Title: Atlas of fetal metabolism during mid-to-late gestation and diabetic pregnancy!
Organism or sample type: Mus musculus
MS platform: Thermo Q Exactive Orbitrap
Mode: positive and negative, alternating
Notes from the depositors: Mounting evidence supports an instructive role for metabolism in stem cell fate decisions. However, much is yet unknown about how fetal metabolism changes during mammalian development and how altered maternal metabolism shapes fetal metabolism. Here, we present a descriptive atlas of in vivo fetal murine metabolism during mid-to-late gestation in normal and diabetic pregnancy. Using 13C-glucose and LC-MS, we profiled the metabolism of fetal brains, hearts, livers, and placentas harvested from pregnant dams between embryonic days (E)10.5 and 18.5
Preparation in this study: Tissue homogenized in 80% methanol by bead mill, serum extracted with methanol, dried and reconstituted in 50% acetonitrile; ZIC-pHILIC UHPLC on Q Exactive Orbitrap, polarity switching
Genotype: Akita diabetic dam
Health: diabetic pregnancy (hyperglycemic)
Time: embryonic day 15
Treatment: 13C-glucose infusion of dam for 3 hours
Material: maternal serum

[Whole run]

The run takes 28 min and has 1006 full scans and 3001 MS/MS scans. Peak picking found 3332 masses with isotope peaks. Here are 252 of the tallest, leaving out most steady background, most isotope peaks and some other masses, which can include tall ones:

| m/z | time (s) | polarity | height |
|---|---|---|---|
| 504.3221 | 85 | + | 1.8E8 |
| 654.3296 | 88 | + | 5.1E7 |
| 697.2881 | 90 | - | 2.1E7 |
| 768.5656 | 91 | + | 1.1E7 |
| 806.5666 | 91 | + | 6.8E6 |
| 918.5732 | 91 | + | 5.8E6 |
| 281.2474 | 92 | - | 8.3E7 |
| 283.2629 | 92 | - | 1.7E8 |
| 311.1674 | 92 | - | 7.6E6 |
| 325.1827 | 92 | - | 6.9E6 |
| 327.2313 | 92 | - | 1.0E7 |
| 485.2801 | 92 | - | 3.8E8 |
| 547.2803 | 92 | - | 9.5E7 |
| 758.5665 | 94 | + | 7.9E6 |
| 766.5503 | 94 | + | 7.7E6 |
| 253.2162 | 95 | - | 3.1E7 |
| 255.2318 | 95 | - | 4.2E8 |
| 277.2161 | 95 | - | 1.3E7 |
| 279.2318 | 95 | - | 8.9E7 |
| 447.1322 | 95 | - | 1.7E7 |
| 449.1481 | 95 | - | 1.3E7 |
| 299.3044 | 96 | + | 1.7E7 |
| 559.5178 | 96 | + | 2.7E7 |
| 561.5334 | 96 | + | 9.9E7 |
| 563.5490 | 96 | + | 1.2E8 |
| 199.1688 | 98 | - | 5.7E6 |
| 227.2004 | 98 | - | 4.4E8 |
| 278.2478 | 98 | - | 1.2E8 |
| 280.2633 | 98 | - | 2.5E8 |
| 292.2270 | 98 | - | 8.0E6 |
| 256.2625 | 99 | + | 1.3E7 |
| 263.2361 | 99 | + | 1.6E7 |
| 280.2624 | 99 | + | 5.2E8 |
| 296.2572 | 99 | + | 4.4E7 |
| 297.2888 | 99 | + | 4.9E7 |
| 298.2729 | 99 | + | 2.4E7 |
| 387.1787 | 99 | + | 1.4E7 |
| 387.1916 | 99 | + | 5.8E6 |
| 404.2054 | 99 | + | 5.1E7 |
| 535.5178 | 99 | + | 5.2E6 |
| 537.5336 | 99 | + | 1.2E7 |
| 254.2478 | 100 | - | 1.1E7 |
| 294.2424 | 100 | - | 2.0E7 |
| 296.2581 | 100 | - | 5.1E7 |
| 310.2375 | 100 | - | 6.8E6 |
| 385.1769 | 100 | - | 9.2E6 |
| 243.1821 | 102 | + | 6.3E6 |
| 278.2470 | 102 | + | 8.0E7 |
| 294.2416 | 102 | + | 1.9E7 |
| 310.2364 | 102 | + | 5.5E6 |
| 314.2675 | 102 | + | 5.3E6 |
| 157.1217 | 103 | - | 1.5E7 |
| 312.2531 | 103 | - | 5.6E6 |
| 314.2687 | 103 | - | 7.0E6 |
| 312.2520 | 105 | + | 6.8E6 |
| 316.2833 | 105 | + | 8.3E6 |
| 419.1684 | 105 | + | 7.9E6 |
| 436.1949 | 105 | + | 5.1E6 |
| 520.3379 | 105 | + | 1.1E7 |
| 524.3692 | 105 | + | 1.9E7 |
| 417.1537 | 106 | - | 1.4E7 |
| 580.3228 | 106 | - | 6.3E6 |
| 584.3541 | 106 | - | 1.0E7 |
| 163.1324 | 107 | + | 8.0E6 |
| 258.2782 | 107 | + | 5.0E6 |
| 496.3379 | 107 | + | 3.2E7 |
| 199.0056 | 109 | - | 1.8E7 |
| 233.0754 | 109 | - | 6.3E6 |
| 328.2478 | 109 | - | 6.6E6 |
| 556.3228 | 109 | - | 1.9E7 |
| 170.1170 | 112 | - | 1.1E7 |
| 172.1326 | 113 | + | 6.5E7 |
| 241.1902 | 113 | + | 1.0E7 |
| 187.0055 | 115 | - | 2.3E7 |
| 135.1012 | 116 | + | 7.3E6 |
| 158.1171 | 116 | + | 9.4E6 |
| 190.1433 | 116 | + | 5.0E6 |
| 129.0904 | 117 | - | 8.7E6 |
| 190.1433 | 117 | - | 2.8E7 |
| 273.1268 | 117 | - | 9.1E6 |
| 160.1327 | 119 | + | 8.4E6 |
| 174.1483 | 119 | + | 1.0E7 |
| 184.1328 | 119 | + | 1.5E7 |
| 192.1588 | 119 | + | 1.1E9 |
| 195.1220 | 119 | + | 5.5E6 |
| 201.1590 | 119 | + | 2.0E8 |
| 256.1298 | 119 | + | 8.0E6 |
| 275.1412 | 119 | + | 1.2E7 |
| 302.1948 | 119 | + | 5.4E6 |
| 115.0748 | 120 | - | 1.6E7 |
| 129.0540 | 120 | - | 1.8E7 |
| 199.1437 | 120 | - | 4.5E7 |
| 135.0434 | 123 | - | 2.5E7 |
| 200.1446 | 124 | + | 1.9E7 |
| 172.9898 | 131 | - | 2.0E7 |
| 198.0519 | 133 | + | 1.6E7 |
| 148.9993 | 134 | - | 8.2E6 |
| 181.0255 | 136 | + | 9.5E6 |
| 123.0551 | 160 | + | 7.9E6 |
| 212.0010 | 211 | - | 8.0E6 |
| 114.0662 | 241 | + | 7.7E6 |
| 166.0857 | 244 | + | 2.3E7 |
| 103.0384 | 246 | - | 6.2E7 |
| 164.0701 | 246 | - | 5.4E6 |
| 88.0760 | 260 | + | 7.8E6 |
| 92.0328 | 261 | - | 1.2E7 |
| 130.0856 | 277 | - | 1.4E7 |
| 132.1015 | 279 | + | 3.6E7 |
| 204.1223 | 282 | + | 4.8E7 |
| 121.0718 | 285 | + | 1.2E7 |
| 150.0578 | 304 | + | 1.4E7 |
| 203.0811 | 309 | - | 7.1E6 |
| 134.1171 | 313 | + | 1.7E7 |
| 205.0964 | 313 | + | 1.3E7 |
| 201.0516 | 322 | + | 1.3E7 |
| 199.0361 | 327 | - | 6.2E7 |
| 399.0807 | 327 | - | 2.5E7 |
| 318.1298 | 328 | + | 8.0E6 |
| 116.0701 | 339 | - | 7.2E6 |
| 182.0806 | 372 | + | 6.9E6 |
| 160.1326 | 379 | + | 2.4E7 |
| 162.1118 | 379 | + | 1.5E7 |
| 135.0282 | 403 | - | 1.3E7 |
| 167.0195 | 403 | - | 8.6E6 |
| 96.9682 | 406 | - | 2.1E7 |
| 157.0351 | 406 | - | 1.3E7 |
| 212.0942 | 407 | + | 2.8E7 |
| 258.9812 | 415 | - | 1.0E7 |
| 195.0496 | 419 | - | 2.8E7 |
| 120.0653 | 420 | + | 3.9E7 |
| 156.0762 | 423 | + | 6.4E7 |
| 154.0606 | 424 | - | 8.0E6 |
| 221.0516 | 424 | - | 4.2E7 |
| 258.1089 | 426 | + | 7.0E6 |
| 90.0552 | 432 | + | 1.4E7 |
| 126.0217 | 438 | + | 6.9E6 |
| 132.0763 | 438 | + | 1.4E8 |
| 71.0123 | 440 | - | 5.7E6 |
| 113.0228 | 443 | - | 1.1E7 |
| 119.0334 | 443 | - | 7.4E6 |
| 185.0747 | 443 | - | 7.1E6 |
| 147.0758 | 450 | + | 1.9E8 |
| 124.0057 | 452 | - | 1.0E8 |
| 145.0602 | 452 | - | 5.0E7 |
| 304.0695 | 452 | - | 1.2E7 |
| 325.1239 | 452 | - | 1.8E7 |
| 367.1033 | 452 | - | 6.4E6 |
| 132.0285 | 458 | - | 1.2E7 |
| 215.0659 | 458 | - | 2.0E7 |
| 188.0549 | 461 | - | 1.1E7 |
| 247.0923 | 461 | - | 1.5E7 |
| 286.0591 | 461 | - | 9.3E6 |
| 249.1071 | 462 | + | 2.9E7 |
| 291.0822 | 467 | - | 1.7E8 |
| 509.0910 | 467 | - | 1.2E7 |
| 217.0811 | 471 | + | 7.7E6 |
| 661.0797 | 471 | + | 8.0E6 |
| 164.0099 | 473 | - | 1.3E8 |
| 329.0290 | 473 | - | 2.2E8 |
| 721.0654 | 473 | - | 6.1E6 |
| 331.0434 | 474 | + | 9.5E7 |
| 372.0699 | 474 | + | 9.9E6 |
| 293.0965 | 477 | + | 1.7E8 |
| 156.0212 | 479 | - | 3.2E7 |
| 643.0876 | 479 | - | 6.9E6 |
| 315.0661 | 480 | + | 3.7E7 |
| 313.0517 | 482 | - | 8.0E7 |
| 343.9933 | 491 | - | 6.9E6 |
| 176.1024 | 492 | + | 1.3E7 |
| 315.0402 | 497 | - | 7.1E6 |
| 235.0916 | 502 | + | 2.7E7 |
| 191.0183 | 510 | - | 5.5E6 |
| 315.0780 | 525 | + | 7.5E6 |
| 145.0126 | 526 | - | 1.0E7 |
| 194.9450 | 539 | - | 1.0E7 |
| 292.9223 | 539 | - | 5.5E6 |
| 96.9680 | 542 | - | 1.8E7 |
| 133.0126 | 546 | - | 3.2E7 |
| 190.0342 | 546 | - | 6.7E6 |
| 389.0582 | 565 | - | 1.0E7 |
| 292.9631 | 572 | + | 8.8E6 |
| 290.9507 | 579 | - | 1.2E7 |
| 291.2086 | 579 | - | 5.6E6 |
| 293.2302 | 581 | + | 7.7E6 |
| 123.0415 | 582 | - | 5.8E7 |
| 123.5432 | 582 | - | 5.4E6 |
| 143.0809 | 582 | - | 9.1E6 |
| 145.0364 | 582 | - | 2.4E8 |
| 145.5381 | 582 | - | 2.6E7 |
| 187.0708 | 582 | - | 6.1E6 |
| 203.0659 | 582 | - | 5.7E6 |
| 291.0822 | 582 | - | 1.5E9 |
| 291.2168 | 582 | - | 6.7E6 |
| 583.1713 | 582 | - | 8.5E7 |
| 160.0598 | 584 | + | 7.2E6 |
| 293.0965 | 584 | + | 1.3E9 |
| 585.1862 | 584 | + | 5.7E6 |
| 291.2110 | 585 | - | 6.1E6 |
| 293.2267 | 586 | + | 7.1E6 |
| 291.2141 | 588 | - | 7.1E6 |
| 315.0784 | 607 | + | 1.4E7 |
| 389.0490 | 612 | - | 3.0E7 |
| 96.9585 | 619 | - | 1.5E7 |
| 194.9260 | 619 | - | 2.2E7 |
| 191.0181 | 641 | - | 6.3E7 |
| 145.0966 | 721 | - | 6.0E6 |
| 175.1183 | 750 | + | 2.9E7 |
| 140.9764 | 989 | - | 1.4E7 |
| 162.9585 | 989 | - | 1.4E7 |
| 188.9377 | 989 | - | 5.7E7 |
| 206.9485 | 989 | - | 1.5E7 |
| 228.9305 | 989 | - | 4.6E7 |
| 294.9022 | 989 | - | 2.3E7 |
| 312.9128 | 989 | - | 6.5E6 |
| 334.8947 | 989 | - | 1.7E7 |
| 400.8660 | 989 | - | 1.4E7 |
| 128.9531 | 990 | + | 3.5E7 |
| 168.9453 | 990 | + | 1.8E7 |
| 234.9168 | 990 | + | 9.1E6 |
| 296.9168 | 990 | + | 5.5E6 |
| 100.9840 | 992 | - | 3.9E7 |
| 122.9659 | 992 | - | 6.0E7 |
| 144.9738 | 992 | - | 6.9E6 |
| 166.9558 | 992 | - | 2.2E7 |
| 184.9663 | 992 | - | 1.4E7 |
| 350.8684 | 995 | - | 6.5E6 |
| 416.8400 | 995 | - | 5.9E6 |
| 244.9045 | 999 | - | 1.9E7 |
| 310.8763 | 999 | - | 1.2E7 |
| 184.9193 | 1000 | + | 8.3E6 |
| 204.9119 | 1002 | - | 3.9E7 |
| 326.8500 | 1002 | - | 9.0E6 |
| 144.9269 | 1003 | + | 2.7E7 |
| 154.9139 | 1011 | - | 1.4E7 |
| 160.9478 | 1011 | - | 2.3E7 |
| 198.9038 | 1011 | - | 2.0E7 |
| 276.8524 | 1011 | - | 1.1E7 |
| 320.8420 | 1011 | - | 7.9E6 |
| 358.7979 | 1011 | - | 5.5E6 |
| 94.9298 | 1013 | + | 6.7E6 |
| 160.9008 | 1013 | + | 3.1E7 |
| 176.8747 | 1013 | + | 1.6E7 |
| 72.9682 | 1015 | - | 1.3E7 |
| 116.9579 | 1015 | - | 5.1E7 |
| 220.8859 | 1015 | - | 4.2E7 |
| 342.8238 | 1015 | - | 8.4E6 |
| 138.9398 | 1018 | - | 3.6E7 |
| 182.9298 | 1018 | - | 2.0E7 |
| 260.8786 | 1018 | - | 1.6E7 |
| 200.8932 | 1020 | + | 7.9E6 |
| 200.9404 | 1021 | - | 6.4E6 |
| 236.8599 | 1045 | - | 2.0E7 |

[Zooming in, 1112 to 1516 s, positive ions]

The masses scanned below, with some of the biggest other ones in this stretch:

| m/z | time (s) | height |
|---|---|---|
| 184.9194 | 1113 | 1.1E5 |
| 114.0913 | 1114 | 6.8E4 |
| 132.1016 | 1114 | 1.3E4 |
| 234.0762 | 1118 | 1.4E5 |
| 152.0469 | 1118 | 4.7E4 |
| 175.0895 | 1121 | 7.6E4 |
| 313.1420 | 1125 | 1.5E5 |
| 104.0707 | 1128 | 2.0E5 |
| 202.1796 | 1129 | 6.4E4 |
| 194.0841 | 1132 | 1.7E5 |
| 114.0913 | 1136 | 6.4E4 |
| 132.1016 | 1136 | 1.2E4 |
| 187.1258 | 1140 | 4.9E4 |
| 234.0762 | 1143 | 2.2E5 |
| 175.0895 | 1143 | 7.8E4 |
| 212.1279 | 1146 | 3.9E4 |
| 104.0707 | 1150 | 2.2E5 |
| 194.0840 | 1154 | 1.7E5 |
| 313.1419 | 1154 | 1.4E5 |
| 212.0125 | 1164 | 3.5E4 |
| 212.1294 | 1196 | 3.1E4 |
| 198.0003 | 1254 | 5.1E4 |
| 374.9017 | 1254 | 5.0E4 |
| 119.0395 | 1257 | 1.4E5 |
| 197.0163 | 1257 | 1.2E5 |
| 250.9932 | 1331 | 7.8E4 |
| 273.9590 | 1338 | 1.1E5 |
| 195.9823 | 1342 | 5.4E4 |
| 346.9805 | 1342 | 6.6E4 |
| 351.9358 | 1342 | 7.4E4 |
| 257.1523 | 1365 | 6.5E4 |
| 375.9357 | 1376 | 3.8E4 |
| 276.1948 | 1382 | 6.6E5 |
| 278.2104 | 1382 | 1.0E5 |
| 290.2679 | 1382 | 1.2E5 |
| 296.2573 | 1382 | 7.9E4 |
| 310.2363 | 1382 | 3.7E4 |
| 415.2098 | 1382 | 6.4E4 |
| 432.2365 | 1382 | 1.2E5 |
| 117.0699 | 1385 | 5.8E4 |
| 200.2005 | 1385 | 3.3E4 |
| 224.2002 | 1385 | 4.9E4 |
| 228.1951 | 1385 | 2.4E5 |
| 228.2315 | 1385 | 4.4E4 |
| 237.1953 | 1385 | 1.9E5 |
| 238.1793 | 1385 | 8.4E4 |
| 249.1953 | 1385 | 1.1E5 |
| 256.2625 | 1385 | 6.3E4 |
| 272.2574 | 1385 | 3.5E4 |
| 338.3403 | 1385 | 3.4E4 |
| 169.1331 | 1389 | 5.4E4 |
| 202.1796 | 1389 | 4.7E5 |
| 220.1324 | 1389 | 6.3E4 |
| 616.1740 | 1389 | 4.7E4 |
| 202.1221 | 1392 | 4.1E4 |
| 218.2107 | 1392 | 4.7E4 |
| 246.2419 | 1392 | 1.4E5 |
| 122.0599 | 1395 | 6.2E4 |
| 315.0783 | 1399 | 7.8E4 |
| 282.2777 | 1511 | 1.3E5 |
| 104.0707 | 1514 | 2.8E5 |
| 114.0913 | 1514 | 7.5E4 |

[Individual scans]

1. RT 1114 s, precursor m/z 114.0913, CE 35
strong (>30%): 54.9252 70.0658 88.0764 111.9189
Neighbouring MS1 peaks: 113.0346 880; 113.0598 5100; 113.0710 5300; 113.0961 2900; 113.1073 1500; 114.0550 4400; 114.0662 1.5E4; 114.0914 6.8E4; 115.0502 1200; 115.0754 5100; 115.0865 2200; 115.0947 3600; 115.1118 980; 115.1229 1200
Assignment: Tentative composition C6H12NO+.
Possible structures for C6H11NO [M+H]+ (probability): 2,4,5-trimethyl-2,5-dihydro-1,3-oxazole, CC1=NC(C)OC1C (18%); not listed (82%)

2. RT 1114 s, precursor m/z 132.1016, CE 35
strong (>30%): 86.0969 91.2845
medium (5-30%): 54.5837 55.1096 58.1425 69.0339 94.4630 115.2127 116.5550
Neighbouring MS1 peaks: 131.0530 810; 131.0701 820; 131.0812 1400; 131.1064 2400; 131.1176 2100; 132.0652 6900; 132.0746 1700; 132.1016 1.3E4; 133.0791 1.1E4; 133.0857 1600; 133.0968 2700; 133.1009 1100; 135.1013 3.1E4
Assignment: Neutral losses: CH2O2 to 86.0969. The ion is C6H14NO2+. This scan alone may not settle the call.

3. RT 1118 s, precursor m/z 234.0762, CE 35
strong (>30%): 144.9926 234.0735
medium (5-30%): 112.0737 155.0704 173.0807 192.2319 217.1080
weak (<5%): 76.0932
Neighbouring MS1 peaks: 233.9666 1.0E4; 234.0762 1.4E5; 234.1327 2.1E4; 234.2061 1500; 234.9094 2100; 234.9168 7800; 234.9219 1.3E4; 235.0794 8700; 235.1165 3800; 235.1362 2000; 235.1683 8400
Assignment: Tentatively C[N+](C)(CCO)CCCS(=O)(=O)[O-] (C7H17NO4S, [M+Na]+). Likely class: Organic sulfonic acids and derivatives.
Possible structures for C7H17NO4S [M+Na]+ (probability): C[N+](C)(CCO)CCCS(=O)(=O)[O-] (59%); not listed (41%)

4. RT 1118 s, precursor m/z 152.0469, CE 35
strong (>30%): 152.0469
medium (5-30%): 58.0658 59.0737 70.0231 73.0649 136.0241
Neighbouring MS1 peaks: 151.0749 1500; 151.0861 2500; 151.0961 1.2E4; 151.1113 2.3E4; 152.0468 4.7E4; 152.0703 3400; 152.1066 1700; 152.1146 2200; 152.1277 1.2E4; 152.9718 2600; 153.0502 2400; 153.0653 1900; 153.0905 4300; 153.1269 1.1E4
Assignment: Tentative composition C6H11KNO+. This ion alone may not settle the call.

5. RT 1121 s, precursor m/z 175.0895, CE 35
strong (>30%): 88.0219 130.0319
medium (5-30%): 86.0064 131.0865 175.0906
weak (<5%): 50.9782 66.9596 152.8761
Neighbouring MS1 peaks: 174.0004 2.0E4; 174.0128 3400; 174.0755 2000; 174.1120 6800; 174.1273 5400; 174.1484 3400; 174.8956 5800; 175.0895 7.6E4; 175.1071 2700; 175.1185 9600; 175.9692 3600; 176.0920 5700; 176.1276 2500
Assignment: Neutral losses: C2H7N to 130.0319. Assigned ions: 130.0319 C5H8NOS+, 88.0219 C3H6NS+. Tentatively N,N-dimethylmorpholine-4-carbothioamide, CN(C)C(=S)N1CCOCC1 (C7H14N2OS, [M+H]+).
Possible structures for C7H14N2OS [M+H]+ (probability): N,N-dimethylmorpholine-4-carbothioamide, CN(C)C(=S)N1CCOCC1 (58%); not listed (42%)

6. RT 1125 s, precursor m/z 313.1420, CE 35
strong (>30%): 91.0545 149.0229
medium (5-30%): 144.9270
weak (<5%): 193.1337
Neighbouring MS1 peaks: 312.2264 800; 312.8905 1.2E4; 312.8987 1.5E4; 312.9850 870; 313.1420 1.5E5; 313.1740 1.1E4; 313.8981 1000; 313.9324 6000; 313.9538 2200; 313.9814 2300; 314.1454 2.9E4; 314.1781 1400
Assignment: Assigned product ions: 149.0229 C8H5O3+, 91.0545 C7H7+. Likely Benzyl butyl phthalate, CCCCOC(=O)c1ccccc1C(=O)OCc1ccccc1 or a close isomer (C19H20O4, [M+H]+). Likely class: Benzene and substituted derivatives.

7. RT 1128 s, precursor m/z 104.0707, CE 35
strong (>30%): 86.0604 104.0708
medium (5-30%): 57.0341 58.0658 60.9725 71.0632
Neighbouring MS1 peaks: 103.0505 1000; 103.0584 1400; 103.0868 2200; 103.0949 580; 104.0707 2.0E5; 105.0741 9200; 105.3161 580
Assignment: Neutral losses: H2O to 86.0604, CH2O2 to 58.0658. Tentatively 3-aminoisobutanoic acid, CC(CN)C(=O)O (C4H9NO2, [M+H]+).
Possible structures for C4H9NO2 [M+H]+ (probability): 3-aminoisobutanoic acid, CC(CN)C(=O)O (62%); not listed (38%)

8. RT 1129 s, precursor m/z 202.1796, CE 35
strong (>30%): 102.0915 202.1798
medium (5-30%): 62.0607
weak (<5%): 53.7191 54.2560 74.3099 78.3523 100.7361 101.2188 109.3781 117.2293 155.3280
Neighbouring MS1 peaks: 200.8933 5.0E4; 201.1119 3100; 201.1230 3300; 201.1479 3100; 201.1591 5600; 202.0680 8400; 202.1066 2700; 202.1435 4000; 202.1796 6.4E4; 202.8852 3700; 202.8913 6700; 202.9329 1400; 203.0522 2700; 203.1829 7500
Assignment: Likely 4-Hydroxy-1-(2-hydroxyethyl)-2,2,6,6-tetramethylpiperidine, CC1(C)CC(O)CC(C)(C)N1CCO or a close isomer (C11H23NO2, [M+H]+).
Possible structures for C11H23NO2 [M+H]+ (probability): 4-Hydroxy-1-(2-hydroxyethyl)-2,2,6,6-tetramethylpiperidine, CC1(C)CC(O)CC(C)(C)N1CCO (35%); not listed (65%)

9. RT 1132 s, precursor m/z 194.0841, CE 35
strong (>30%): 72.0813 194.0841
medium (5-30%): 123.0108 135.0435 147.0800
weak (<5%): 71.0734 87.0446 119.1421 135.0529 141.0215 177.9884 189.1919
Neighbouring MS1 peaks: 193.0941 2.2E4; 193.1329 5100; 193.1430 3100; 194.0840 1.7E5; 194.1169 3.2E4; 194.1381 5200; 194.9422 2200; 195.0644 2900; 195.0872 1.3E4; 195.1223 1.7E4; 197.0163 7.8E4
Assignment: Tentative composition C7H16NO3S+.

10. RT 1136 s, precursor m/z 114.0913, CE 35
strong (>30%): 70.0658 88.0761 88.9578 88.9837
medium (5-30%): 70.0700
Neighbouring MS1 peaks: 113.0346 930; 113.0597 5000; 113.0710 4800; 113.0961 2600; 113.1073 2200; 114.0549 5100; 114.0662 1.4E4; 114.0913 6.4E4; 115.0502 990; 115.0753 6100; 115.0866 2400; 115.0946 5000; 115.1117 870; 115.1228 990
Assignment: Assigned ions: 88.0761 C4H10NO+, 70.0658 C4H8N+. Ion C6H12NO+, likely [M+H]+ of C6H11NO; structure open.

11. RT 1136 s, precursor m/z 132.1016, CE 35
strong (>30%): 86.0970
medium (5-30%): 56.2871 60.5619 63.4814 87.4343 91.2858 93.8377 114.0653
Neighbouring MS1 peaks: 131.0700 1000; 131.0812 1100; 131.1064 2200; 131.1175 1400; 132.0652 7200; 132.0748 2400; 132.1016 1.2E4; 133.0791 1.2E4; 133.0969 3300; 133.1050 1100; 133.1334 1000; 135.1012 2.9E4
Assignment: Neutral losses: CH2O2 to 86.0970. Ion C6H14NO2+, likely [M+H]+ of C6H13NO2; structure open. Much of the strong signal is not assigned to this ion.

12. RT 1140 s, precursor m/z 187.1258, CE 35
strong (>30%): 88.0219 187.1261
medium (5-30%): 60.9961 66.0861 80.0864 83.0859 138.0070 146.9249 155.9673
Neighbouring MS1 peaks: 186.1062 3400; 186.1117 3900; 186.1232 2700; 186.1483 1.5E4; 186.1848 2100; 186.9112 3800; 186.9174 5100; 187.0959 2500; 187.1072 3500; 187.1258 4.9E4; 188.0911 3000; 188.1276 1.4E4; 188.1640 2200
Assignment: Small ions: 83.0859 C6H11+.

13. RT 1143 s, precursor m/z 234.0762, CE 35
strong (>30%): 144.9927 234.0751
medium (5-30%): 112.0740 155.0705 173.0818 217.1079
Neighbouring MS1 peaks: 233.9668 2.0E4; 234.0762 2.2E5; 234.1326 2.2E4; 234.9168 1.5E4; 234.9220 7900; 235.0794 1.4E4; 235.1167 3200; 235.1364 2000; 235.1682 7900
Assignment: Fragments: 144.9927 C3H6NaO3S+, 112.0740 C4H11NNaO+. Tentatively C[N+](C)(CCO)CCCS(=O)(=O)[O-] (C7H17NO4S, [M+Na]+). Likely class: Organic sulfonic acids and derivatives.
Possible structures for C7H17NO4S [M+Na]+ (probability): C[N+](C)(CCO)CCCS(=O)(=O)[O-] (59%); not listed (41%)

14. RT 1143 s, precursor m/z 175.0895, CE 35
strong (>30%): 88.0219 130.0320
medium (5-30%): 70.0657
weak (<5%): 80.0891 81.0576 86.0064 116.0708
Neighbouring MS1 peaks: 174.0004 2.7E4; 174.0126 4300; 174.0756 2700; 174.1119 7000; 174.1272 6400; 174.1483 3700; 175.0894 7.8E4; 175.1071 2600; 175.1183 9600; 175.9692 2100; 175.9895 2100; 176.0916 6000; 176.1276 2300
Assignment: Neutral losses: C2H7N to 130.0320. Assigned ions: 130.0320 C5H8NOS+, 88.0219 C3H6NS+, 70.0657 C4H8N+. Tentative composition C7H15N2OS+.
Possible structures for C7H14N2OS [M+H]+ (probability): N,N-dimethylmorpholine-4-carbothioamide, CN(C)C(=S)N1CCOCC1 (22%); not listed (78%)

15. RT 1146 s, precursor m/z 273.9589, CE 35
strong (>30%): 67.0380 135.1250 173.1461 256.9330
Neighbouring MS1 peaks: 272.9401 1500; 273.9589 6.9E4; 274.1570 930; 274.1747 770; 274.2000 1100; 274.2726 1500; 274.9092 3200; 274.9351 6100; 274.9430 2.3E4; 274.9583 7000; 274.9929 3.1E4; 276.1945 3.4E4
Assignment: Neutral losses: NH3 to 256.9330. The ion is C5H6ClN5NaOS2+. This scan alone may not settle the call.

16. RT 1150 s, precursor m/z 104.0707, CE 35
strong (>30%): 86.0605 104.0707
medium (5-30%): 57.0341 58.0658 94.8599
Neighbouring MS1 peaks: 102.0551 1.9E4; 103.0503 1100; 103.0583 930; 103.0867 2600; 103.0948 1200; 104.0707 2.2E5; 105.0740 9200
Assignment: Neutral losses: H2O to 86.0605, CH2O2 to 58.0658. Assigned product ions: 86.0605 C4H8NO+, 58.0658 C3H8N+, 57.0341 C3H5O+. Tentatively 3-aminoisobutanoic acid, CC(CN)C(=O)O (C4H9NO2, [M+H]+).
Possible structures for C4H9NO2 [M+H]+ (probability): 3-aminoisobutanoic acid, CC(CN)C(=O)O (62%); not listed (38%)

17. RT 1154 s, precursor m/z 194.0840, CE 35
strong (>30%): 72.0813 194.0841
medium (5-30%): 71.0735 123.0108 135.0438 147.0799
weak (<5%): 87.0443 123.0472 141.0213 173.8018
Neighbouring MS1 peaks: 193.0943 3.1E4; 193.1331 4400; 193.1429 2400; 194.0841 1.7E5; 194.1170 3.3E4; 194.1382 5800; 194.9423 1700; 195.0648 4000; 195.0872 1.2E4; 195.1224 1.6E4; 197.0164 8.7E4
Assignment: Fragments: 123.0472 C4H11O2S+, 123.0108 C3H7O3S+, 87.0443 C4H7O2+, 72.0813 C4H10N+. Tentative composition C7H16NO3S+.

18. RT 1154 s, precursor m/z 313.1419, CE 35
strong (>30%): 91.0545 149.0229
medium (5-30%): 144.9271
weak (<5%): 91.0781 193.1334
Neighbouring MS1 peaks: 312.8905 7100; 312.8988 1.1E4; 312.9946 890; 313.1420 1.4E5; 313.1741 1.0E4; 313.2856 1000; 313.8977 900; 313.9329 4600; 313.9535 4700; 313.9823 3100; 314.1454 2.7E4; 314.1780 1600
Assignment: Peaks explained: 149.0229 C8H5O3+, 91.0545 C7H7+. Likely Benzyl butyl phthalate, CCCCOC(=O)c1ccccc1C(=O)OCc1ccccc1 or a close isomer (C19H20O4, [M+H]+). Likely class: Benzene and substituted derivatives.

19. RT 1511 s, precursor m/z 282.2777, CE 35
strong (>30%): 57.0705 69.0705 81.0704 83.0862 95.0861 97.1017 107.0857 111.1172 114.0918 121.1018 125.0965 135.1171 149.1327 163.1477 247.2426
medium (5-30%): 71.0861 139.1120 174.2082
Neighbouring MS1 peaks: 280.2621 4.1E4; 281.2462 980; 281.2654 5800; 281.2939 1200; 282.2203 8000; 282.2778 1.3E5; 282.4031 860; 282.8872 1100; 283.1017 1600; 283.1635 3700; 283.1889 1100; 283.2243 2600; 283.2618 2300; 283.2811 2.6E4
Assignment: Neutral losses: H2O + NH3 to 247.2426. Ion C18H36NO+, likely [M+H]+ of C18H35NO; structure open. Likely class: Fatty Acyls.

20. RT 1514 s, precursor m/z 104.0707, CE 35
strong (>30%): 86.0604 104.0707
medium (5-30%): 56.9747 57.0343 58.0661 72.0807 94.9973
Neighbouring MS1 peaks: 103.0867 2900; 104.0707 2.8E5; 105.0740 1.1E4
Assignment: Neutral losses: H2O to 86.0604. Assigned ions: 86.0604 C4H8NO+, 57.0343 C3H5O+. Tentatively 3-aminoisobutanoic acid, CC(CN)C(=O)O (C4H9NO2, [M+H]+).
Possible structures for C4H9NO2 [M+H]+ (probability): 3-aminoisobutanoic acid, CC(CN)C(=O)O (62%); not listed (38%)

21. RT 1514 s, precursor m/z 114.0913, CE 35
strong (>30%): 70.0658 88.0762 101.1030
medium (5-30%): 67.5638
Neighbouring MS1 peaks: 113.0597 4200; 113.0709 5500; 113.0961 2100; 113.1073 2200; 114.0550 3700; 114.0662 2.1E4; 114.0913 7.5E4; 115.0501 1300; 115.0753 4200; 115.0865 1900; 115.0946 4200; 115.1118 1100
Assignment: Fragment formulas: 88.0762 C4H10NO+, 70.0658 C4H8N+. Tentative composition C6H12NO+.

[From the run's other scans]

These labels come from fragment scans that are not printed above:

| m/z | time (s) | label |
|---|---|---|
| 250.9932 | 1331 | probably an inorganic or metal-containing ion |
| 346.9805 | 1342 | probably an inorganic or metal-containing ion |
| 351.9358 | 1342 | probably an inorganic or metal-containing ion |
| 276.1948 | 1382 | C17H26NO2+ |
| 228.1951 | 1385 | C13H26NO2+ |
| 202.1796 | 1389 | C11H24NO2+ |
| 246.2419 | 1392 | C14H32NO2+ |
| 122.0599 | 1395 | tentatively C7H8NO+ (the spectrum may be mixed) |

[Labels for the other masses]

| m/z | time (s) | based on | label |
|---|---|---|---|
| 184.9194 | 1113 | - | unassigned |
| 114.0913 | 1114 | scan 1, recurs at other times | tentatively C6H12NO+ (perhaps background, or a peak's tail) |
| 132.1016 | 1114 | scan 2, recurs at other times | probably C6H14NO2+ (perhaps background, or a peak's tail) |
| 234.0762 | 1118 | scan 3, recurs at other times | tentatively C[N+](C)(CCO)CCCS(=O)(=O)[O-], C7H17NO4S [M+Na]+, usually a lab contaminant (perhaps background, or a peak's tail) |
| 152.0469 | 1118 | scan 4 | tentatively C6H11KNO+ |
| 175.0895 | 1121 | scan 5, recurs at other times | tentatively N,N-dimethylmorpholine-4-carbothioamide, C7H14N2OS [M+H]+ (perhaps background, or a peak's tail) |
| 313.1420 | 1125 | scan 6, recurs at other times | likely Benzyl butyl phthalate or an isomer, C19H20O4 [M+H]+, usually a lab contaminant (perhaps background, or a peak's tail) |
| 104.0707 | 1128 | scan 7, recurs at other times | tentatively 3-aminoisobutanoic acid, C4H9NO2 [M+H]+ (perhaps background, or a peak's tail) |
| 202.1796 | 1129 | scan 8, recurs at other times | likely 4-Hydroxy-1-(2-hydroxyethyl)-2,2,6,6-tetramethylpiperidine or an isomer, C11H23NO2 [M+H]+, usually a lab contaminant (perhaps background, or a peak's tail) |
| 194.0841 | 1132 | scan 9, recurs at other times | tentatively C7H16NO3S+ (perhaps background, or a peak's tail) |
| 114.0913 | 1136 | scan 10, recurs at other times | probably C6H11NO [M+H]+ (perhaps background, or a peak's tail) |
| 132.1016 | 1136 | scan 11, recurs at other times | probably C6H13NO2 [M+H]+ (the spectrum may be mixed) (perhaps background, or a peak's tail) |
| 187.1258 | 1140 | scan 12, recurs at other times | unassigned (perhaps background, or a peak's tail) |
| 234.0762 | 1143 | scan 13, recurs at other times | tentatively C[N+](C)(CCO)CCCS(=O)(=O)[O-], C7H17NO4S [M+Na]+, usually a lab contaminant (perhaps background, or a peak's tail) |
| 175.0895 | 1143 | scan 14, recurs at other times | tentatively C7H15N2OS+ (perhaps background, or a peak's tail) |
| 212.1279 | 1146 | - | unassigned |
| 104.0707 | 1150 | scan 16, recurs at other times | tentatively 3-aminoisobutanoic acid, C4H9NO2 [M+H]+ (perhaps background, or a peak's tail) |
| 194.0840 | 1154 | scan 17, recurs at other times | tentatively C7H16NO3S+ (perhaps background, or a peak's tail) |
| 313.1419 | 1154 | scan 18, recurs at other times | likely Benzyl butyl phthalate or an isomer, C19H20O4 [M+H]+, usually a lab contaminant (perhaps background, or a peak's tail) |
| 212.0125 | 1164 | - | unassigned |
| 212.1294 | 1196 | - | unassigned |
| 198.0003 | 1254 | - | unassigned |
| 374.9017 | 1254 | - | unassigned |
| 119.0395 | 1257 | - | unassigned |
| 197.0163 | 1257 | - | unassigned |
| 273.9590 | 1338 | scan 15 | probably C5H6ClN5NaOS2+ |
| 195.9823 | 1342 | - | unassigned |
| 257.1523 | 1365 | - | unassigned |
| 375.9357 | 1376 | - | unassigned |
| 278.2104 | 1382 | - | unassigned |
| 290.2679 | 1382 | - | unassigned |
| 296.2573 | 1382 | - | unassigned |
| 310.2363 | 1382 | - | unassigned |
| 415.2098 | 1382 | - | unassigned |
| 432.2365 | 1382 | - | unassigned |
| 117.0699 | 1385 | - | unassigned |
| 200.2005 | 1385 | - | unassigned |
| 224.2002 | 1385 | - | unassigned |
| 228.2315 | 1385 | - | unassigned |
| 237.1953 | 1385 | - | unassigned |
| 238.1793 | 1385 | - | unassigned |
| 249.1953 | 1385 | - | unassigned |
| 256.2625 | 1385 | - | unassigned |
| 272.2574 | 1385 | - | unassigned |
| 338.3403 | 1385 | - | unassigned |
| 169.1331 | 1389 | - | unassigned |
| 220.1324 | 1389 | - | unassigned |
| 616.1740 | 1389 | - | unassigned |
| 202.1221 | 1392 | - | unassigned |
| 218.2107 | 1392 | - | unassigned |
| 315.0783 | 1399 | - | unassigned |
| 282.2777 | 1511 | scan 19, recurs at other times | probably C18H35NO [M+H]+ (perhaps background, or a peak's tail) |
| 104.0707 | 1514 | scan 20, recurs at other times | tentatively 3-aminoisobutanoic acid, C4H9NO2 [M+H]+ (perhaps background, or a peak's tail) |
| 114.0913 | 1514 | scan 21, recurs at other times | tentatively C6H12NO+ (perhaps background, or a peak's tail) |